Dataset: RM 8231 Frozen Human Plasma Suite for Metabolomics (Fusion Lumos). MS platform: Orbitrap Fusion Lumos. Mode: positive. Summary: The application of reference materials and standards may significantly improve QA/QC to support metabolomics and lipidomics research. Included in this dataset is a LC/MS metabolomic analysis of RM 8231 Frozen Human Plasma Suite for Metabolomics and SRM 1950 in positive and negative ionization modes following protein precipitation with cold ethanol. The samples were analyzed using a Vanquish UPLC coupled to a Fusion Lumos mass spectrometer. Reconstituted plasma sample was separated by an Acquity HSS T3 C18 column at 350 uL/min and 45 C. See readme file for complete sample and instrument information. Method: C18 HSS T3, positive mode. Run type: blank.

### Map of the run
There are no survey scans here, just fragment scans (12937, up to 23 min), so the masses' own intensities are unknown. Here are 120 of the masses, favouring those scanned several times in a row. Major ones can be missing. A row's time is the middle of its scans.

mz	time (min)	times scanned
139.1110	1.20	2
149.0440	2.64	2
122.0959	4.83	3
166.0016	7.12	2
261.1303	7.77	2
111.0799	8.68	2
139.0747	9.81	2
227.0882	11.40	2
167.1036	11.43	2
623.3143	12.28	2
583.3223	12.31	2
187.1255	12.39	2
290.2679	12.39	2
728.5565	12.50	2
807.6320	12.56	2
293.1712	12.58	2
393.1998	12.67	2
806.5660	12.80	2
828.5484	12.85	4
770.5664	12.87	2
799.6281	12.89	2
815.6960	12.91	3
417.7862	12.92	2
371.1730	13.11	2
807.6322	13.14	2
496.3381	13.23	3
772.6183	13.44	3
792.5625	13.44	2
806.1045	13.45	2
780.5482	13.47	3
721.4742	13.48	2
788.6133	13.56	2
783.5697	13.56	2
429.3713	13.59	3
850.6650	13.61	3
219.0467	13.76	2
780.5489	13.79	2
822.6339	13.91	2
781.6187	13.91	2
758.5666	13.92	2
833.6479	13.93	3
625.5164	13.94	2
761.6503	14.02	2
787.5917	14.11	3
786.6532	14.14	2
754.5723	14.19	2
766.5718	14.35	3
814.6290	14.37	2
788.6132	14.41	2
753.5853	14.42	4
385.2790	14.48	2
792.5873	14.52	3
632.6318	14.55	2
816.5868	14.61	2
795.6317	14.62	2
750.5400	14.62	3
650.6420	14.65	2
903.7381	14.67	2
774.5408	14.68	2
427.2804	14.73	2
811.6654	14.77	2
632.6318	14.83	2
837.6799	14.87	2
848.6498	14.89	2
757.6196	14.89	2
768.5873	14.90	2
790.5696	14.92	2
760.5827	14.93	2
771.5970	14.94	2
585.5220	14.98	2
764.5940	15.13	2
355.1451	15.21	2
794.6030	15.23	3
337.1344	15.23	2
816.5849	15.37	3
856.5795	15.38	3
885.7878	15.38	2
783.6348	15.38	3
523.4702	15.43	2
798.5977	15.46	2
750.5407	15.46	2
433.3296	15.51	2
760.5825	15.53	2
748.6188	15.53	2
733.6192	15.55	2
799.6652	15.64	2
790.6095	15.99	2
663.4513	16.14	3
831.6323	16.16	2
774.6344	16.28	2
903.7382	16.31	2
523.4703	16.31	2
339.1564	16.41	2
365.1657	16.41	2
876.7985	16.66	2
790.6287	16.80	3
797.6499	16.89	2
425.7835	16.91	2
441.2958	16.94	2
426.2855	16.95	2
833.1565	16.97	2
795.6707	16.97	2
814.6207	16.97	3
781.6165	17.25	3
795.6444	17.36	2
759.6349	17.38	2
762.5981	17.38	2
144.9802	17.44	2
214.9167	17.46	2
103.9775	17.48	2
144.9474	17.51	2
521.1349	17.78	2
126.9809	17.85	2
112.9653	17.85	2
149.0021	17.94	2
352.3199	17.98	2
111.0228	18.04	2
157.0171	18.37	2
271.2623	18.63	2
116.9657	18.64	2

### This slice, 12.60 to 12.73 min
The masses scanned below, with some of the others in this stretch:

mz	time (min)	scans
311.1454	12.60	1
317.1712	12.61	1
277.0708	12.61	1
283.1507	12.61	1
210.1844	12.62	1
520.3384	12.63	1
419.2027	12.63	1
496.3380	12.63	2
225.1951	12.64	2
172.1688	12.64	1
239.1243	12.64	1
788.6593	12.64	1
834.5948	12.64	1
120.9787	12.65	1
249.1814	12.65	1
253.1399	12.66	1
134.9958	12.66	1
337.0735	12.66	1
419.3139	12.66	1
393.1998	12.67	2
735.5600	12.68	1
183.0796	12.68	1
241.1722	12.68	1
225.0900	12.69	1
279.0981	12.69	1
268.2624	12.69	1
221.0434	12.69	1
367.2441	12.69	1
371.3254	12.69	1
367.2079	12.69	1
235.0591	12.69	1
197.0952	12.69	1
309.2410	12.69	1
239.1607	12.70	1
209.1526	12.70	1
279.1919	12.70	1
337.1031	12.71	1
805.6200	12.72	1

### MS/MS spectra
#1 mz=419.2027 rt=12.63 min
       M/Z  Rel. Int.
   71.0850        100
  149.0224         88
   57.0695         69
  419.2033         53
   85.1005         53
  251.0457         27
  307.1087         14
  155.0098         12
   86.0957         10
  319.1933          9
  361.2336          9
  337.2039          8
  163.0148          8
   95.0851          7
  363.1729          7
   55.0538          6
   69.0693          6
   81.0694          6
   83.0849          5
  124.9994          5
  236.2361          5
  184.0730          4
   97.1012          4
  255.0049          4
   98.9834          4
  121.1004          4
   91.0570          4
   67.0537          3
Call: By mass alone: 95.0851 C7H11+, 86.0957 C5H12N+, 85.1005 C6H13+, 81.0694 C6H9+, 71.0850 C5H11+, 69.0693 C5H9+, 57.0695 C4H9+, 55.0538 C4H7+.

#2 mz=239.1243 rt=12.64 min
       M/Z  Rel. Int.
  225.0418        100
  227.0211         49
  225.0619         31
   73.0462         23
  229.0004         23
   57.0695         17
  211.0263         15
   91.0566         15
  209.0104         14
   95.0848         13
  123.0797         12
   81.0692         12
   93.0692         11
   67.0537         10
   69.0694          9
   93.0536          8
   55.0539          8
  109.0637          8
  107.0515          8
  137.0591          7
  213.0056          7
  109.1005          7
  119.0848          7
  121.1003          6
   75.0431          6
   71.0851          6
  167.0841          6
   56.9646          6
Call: Best ion formula, uncertain: C11H20NaO4+. This ion alone may not settle the call. Much of the strong signal is not assigned to this ion.

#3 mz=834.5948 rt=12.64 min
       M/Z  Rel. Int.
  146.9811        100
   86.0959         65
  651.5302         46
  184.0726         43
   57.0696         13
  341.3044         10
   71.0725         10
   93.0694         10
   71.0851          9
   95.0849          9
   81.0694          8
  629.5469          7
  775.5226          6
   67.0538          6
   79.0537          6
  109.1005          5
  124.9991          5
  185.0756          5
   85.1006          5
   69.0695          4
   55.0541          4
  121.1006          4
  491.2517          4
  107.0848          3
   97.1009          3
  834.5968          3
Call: C46H86NNaO8P+; most likely C46H86NO8P as [M+Na]+. No structure assigned. Estimated probability 0.83. Likely class: Glycerophospholipids.
Peak formulas, by exact mass:
- m/z 834.5968 C46H86NNaO8P+ (precursor)
- m/z 651.5302 C43H71O4+
- m/z 629.5469 C41H73O4+
- m/z 341.3044 C24H39N+•
- m/z 146.9811 C2H5NaO4P+
- m/z 109.1005 C8H13+
- m/z 95.0849 C7H11+
- m/z 93.0694 C7H9+
- m/z 86.0959 C5H12N+
- m/z 85.1006 C6H13+
- m/z 81.0694 C6H9+
- m/z 79.0537 C6H7+
- m/z 71.0851 C5H11+
- m/z 69.0695 C5H9+
- m/z 67.0538 C5H7+
- m/z 57.0696 C4H9+

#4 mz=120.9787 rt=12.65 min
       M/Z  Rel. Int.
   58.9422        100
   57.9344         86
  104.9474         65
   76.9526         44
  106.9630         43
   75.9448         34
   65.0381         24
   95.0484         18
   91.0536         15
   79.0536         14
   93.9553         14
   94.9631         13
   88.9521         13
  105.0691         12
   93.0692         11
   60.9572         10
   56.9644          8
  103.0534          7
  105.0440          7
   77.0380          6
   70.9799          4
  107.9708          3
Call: Likely inorganic or metal-containing ion. Estimated probability 0.80.

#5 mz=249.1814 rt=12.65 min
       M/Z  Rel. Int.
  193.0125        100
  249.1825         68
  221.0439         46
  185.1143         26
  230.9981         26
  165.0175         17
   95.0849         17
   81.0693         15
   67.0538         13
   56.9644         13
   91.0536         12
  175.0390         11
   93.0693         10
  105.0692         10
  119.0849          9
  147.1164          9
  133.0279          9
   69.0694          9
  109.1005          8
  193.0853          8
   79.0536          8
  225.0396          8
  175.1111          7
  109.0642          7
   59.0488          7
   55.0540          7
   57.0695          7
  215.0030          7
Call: By mass alone: 109.1005 C8H13+, 95.0849 C7H11+, 81.0693 C6H9+, 69.0694 C5H9+, 67.0538 C5H7+, 59.0488 C3H7O+, 57.0695 C4H9+, 55.0540 C4H7+.

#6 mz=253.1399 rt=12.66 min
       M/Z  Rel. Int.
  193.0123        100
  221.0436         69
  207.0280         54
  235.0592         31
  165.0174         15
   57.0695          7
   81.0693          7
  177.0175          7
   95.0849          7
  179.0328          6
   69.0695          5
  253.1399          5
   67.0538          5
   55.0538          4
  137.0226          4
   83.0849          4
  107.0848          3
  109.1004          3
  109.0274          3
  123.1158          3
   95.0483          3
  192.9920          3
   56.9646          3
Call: Best ion formula, uncertain: C12H22NaO4+. The call may need more than this one scan. Much of the strong signal is not assigned to this ion.

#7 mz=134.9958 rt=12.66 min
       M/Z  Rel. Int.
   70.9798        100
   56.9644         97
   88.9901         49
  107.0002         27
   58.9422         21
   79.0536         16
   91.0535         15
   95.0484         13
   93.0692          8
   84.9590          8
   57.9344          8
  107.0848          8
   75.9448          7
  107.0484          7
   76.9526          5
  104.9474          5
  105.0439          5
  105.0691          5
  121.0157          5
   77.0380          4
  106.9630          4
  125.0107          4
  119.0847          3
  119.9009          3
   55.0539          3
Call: Reads as calcium adduct ion (CaC2H7O4+). Estimated probability 0.93.

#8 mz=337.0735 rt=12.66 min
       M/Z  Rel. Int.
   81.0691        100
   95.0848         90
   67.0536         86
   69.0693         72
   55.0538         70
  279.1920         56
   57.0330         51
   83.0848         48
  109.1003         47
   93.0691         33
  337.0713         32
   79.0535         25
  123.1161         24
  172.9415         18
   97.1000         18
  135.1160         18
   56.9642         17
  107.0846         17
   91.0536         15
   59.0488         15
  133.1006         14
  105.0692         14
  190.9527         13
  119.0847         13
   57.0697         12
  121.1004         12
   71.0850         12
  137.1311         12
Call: By mass alone: 135.1160 C10H15+, 133.1006 C10H13+, 123.1161 C9H15+, 121.1004 C9H13+, 119.0847 C9H11+, 109.1003 C8H13+, 107.0846 C8H11+, 105.0692 C8H9+, 97.1000 C7H13+, 95.0848 C7H11+, 93.0691 C7H9+, 91.0536 C7H7+, 83.0848 C6H11+, 81.0691 C6H9+, 79.0535 C6H7+, 71.0850 C5H11+, 69.0693 C5H9+, 67.0536 C5H7+, 59.0488 C3H7O+, 57.0697 C4H9+, 57.0330 C3H5O+, 55.0538 C4H7+. Formula candidates: C10H18NaO11+, score 0.19; C16H17O6S+, score 0.12.

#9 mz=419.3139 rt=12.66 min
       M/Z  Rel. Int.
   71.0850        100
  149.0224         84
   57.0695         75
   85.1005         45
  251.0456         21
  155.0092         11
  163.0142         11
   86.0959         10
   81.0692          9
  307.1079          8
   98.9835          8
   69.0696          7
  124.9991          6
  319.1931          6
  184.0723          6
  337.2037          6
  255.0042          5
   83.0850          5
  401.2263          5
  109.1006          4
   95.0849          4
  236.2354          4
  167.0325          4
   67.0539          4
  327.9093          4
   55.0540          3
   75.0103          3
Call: [M+H]+ of C26H42O4; probably Diisononyl phthalate, CC(C)CCCCCCOC(=O)c1ccccc1C(=O)OCCCCCCC(C)C or a near isomer. Estimated probability 0.70. Likely class: Benzene and substituted derivatives.
Candidates for C26H42O4 [M+H]+, with the chance of each:
- Diisononyl phthalate, CC(C)CCCCCCOC(=O)c1ccccc1C(=O)OCCCCCCC(C)C, p=39%
- Dinonyl phthalate, CCCCCCCCCOC(=O)c1ccccc1C(=O)OCCCCCCCCC, p=5%
- Bis(3,5,5-trimethylhexyl) phthalate, CC(CCOC(=O)c1ccccc1C(=O)OCCC(C)CC(C)(C)C)CC(C)(C)C, p=5%
- Maxacalcitol, C=C1C(=CC=C2CCCC3(C)C2CCC3C(C)OCCC(C)(C)O)CC(O)CC1O, p=4%
- not listed, p=47%
Peak formulas, by exact mass:
- m/z 167.0325 C8H7O4+
- m/z 149.0224 C8H5O3+
- m/z 109.1006 C8H13+
- m/z 95.0849 C7H11+
- m/z 85.1005 C6H13+
- m/z 83.0850 C6H11+
- m/z 81.0692 C6H9+
- m/z 71.0850 C5H11+
- m/z 69.0696 C5H9+
- m/z 57.0695 C4H9+

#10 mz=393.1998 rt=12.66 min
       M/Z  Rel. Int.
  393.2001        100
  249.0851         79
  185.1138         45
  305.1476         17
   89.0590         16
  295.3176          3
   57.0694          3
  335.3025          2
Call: Tentatively bis[2-(2-butoxyethoxy)ethyl] hydrogen phosphite, CCCCOCCOCCOP(O)OCCOCCOCCCC (C16H35O7P, [M+Na]+). Estimated probability 0.64.
Candidates for C16H35O7P [M+Na]+, with the chance of each:
- bis[2-(2-butoxyethoxy)ethyl] hydrogen phosphite, CCCCOCCOCCOP(O)OCCOCCOCCCC, p=64%
- not listed, p=36%
Peak formulas, by exact mass:
- m/z 393.2001 C16H35NaO7P+ (precursor)
- m/z 305.1476 C12H27NaO5P+ loss of C4H8O2
- m/z 249.0851 C8H19NaO5P+ loss of C8H16O2
- m/z 185.1138 C8H18NaO3+
- m/z 89.0590 C4H9O2+

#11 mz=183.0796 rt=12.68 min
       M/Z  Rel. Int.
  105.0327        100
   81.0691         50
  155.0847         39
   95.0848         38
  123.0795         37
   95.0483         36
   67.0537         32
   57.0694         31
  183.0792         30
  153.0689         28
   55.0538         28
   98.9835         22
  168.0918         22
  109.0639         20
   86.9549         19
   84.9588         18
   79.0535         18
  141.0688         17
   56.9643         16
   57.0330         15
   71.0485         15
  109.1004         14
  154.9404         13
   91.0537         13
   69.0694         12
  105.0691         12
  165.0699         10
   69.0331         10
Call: Composition C13H11O+; not identified further.

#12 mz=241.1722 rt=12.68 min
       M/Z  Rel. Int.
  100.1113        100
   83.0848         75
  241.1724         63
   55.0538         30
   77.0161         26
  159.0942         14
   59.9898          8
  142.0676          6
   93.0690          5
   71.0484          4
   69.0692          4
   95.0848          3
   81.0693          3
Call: [M+H]+, C13H24N2S, S=C(NC1CCCCC1)NC1CCCCC1, N,N'-Dicyclohexylthiourea [level 2].
Peak formulas, by exact mass:
- m/z 241.1724 C13H25N2S+ (precursor)
- m/z 159.0942 C7H15N2S+ (*NC(=S)NC1CCCCC1)
- m/z 142.0676 C7H12NS+ (*C(=S)NC1CCCCC1)
- m/z 100.1113 C6H14N+ (*NC1CCCCC1)
- m/z 83.0848 C6H11+ (*C1CCCCC1)
- m/z 59.9898 CH2NS+ loss of C12H23N
- m/z 55.0538 C4H7+ loss of C9H18N2S

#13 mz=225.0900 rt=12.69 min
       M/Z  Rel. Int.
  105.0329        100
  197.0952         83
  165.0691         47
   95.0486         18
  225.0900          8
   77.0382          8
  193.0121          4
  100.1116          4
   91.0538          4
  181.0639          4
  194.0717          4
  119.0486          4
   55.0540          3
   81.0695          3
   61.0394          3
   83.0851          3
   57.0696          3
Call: Composition C15H13O2+; not identified further. Estimated probability 1.00.
Peak formulas, by exact mass:
- m/z 225.0900 C15H13O2+ (precursor)
- m/z 197.0952 C14H13O+ loss of CO
- m/z 165.0691 C13H9+ loss of C2H4O2
- m/z 105.0329 C7H5O+ loss of C8H8O
- m/z 95.0486 C6H7O+ loss of C9H6O
- m/z 77.0382 C6H5+ loss of C9H8O2

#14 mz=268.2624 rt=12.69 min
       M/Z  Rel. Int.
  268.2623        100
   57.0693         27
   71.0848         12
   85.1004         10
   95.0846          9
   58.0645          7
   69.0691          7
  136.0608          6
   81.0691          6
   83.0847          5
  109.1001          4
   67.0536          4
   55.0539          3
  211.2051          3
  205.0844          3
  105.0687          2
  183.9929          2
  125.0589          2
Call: Composition C17H34NO+; not identified further. Estimated probability 1.00.
Peak formulas, by exact mass:
- m/z 268.2623 C17H34NO+ (precursor)
- m/z 109.1001 C8H13+ loss of C9H21NO
- m/z 105.0687 C8H9+
- m/z 95.0846 C7H11+ loss of C10H23NO
- m/z 85.1004 C6H13+ loss of C11H21NO
- m/z 83.0847 C6H11+ loss of C11H23NO
- m/z 81.0691 C6H9+ loss of C11H25NO
- m/z 71.0848 C5H11+ loss of C12H23NO
- m/z 69.0691 C5H9+ loss of C12H25NO
- m/z 67.0536 C5H7+
- m/z 58.0645 C3H8N+
- m/z 57.0693 C4H9+
- m/z 55.0539 C4H7+

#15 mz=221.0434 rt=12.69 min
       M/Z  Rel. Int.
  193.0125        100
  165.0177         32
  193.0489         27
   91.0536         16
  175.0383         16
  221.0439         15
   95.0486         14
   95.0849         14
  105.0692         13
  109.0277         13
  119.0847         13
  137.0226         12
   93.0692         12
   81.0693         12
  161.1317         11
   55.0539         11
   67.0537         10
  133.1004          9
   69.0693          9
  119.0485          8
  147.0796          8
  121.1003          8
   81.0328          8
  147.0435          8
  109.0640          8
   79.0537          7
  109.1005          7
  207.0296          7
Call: Composition C11H9O5+; not identified further. Estimated probability 1.00.
Peak formulas, by exact mass:
- m/z 221.0439 C11H9O5+ (precursor)
- m/z 193.0489 C10H9O4+ loss of CO
- m/z 193.0125 C9H5O5+ loss of C2H4
- m/z 175.0383 C10H7O3+ loss of CH2O2
- m/z 165.0177 C8H5O4+ loss of C3H4O
- m/z 147.0435 C9H7O2+ loss of C2H2O3
- m/z 137.0226 C7H5O3+ loss of C4H4O2
- m/z 119.0485 C8H7O+ loss of C3H2O4
- m/z 109.0277 C6H5O2+ loss of C5H4O3
- m/z 105.0692 C8H9+ loss of C3O5
- m/z 91.0536 C7H7+ loss of C4H2O5
- m/z 81.0328 C5H5O+ loss of C6H4O4

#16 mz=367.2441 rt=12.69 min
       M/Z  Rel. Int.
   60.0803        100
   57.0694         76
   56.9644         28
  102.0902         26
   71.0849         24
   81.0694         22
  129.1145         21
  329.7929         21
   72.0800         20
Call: By mass alone: 102.0902 C5H12NO+, 81.0694 C6H9+, 72.0800 C4H10N+, 71.0849 C5H11+, 60.0803 C3H10N+, 57.0694 C4H9+.

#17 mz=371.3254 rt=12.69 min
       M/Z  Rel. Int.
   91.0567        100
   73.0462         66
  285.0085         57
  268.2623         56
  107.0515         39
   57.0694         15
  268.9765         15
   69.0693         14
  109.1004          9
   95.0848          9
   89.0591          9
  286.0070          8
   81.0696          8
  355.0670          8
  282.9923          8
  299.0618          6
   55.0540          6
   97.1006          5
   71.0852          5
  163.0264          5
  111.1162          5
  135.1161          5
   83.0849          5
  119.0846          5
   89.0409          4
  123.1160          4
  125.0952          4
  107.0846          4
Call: Best ion formula, uncertain: C21H43N2O3+. Much of the strong signal is not assigned to this ion.

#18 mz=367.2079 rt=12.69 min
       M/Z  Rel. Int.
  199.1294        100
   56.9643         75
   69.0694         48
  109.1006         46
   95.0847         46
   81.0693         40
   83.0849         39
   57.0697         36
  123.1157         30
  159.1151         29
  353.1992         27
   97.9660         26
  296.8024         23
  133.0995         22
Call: Best ion formula, uncertain: C18H32NaO6+. The call may need more than this one scan. Estimated probability 0.61.
Peak formulas, by exact mass:
- m/z 199.1294 C9H20NaO3+ loss of C9H12O3
- m/z 159.1151 C12H15+
- m/z 133.0995 C10H13+
- m/z 123.1157 C9H15+
- m/z 109.1006 C8H13+
- m/z 95.0847 C7H11+
- m/z 83.0849 C6H11+
- m/z 81.0693 C6H9+
- m/z 69.0694 C5H9+
- m/z 57.0697 C4H9+

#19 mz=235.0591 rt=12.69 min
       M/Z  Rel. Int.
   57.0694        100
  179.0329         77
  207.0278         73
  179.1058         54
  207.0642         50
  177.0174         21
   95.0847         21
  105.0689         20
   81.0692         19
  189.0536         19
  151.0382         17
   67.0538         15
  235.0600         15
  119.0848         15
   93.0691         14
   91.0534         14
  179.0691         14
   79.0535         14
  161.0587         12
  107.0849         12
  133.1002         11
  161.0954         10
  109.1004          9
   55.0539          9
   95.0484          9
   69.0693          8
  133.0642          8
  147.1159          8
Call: Composition C12H11O5+; not identified further. Estimated probability 0.99.
Peak formulas, by exact mass:
- m/z 235.0600 C12H11O5+ (precursor)
- m/z 207.0642 C11H11O4+ loss of CO
- m/z 207.0278 C10H7O5+ loss of C2H4
- m/z 189.0536 C11H9O3+ loss of CH2O2
- m/z 179.0691 C10H11O3+ loss of C2O2
- m/z 179.0329 C9H7O4+ loss of C3H4O
- m/z 177.0174 C9H5O4+ loss of C3H6O
- m/z 161.0587 C10H9O2+ loss of C2H2O3
- m/z 151.0382 C8H7O3+ loss of C4H4O2
- m/z 133.0642 C9H9O+ loss of C3H2O4
- m/z 119.0848 C9H11+ loss of C3O5
- m/z 105.0689 C8H9+ loss of C4H2O5
- m/z 95.0484 C6H7O+ loss of C6H4O4
- m/z 91.0534 C7H7+ loss of C5H4O5
- m/z 79.0535 C6H7+ loss of C6H4O5
- m/z 67.0538 C5H7+ loss of C7H4O5
- m/z 55.0539 C4H7+ loss of C8H4O5

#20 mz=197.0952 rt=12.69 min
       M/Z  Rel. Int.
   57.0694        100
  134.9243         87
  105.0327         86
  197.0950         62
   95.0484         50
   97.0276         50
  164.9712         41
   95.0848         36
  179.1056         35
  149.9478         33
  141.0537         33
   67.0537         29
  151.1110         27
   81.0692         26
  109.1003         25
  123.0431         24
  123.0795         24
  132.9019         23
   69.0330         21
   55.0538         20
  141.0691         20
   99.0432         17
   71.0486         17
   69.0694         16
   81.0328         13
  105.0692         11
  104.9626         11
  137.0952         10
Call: Best ion formula, uncertain: C14H13O+.

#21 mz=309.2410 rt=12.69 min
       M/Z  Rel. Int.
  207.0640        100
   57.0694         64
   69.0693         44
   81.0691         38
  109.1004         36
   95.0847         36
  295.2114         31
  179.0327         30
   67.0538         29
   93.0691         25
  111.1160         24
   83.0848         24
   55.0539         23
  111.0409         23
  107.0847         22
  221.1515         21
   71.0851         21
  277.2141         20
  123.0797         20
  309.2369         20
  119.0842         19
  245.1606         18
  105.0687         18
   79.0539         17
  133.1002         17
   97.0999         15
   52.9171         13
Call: Composition C19H33O3+; not identified further. Estimated probability 0.97.
Peak formulas, by exact mass:
- m/z 309.2369 C19H33O3+ (precursor)
- m/z 277.2141 C18H29O2+ loss of CH4O
- m/z 221.1515 C14H21O2+ loss of C5H12O
- m/z 133.1002 C10H13+ loss of C9H20O3
- m/z 123.0797 C8H11O+ loss of C11H22O2
- m/z 119.0842 C9H11+ loss of C10H22O3
- m/z 111.1160 C8H15+ loss of C11H18O3
- m/z 109.1004 C8H13+
- m/z 107.0847 C8H11+
- m/z 105.0687 C8H9+
- m/z 97.0999 C7H13+
- m/z 95.0847 C7H11+
- m/z 93.0691 C7H9+
- m/z 83.0848 C6H11+
- m/z 81.0691 C6H9+
- m/z 79.0539 C6H7+
- m/z 71.0851 C5H11+
- m/z 69.0693 C5H9+
- m/z 67.0538 C5H7+
- m/z 57.0694 C4H9+
- m/z 55.0539 C4H7+

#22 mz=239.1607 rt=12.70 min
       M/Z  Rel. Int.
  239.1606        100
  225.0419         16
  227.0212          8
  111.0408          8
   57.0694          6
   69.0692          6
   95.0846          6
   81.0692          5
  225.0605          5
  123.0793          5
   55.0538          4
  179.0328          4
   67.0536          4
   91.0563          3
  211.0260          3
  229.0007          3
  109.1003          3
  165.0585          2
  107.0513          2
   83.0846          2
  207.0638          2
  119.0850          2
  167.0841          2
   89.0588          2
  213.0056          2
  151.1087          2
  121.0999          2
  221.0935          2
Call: C12H24NaO3+; most likely C12H24O3 as [M+Na]+. No structure assigned. Estimated probability 0.84.
Peak formulas, by exact mass:
- m/z 239.1606 C12H24NaO3+ (precursor)
- m/z 151.1087 C8H16NaO+ loss of C4H8O2
- m/z 123.0793 C8H11O+
- m/z 121.0999 C9H13+
- m/z 119.0850 C9H11+
- m/z 111.0408 C4H8NaO2+ loss of C8H16O
- m/z 109.1003 C8H13+
- m/z 95.0846 C7H11+
- m/z 83.0846 C6H11+ loss of C6H13NaO3
- m/z 81.0692 C6H9+
- m/z 69.0692 C5H9+ loss of C7H15NaO3
- m/z 67.0536 C5H7+
- m/z 57.0694 C4H9+ loss of C8H15NaO3
- m/z 55.0538 C4H7+ loss of C8H17NaO3

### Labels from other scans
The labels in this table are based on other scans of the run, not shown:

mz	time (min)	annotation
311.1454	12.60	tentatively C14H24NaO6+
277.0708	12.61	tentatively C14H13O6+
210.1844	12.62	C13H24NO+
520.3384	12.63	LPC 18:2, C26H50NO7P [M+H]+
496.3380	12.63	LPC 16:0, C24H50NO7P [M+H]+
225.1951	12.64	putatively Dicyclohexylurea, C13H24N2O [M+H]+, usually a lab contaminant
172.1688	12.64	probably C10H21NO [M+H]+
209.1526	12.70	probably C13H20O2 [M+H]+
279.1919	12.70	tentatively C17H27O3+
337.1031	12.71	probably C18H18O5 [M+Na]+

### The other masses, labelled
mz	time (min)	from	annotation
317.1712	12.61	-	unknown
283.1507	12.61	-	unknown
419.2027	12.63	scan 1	unknown
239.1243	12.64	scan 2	tentatively C11H20NaO4+ (the spectrum may be mixed)
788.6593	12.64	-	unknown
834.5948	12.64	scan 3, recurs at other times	probably C46H86NO8P [M+Na]+ (perhaps background, or a peak's tail)
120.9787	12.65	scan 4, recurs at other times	probably an inorganic or metal-containing ion (perhaps background, or a peak's tail)
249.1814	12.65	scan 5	unknown
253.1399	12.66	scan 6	tentatively C12H22NaO4+ (the spectrum may be mixed)
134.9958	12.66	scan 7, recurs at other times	probably a calcium adduct ion (perhaps background, or a peak's tail)
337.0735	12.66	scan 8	unknown
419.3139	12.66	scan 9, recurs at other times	likely Diisononyl phthalate or an isomer, C26H42O4 [M+H]+, usually a lab contaminant (perhaps background, or a peak's tail)
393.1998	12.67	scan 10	tentatively bis[2-(2-butoxyethoxy)ethyl] hydrogen phosphite, C16H35O7P [M+Na]+
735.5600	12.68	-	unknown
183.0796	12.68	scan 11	probably C13H11O+
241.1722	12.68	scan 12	putatively N,N'-Dicyclohexylthiourea, C13H24N2S [M+H]+, usually a lab contaminant
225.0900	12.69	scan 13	C15H13O2+
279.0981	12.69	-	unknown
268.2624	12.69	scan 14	C17H34NO+
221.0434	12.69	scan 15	C11H9O5+
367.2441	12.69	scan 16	unknown
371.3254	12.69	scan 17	tentatively C21H43N2O3+ (the spectrum may be mixed)
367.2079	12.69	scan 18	tentatively C18H32NaO6+
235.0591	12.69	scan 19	C12H11O5+
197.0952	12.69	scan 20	tentatively C14H13O+
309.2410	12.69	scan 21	C19H33O3+
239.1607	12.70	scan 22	probably C12H24O3 [M+Na]+
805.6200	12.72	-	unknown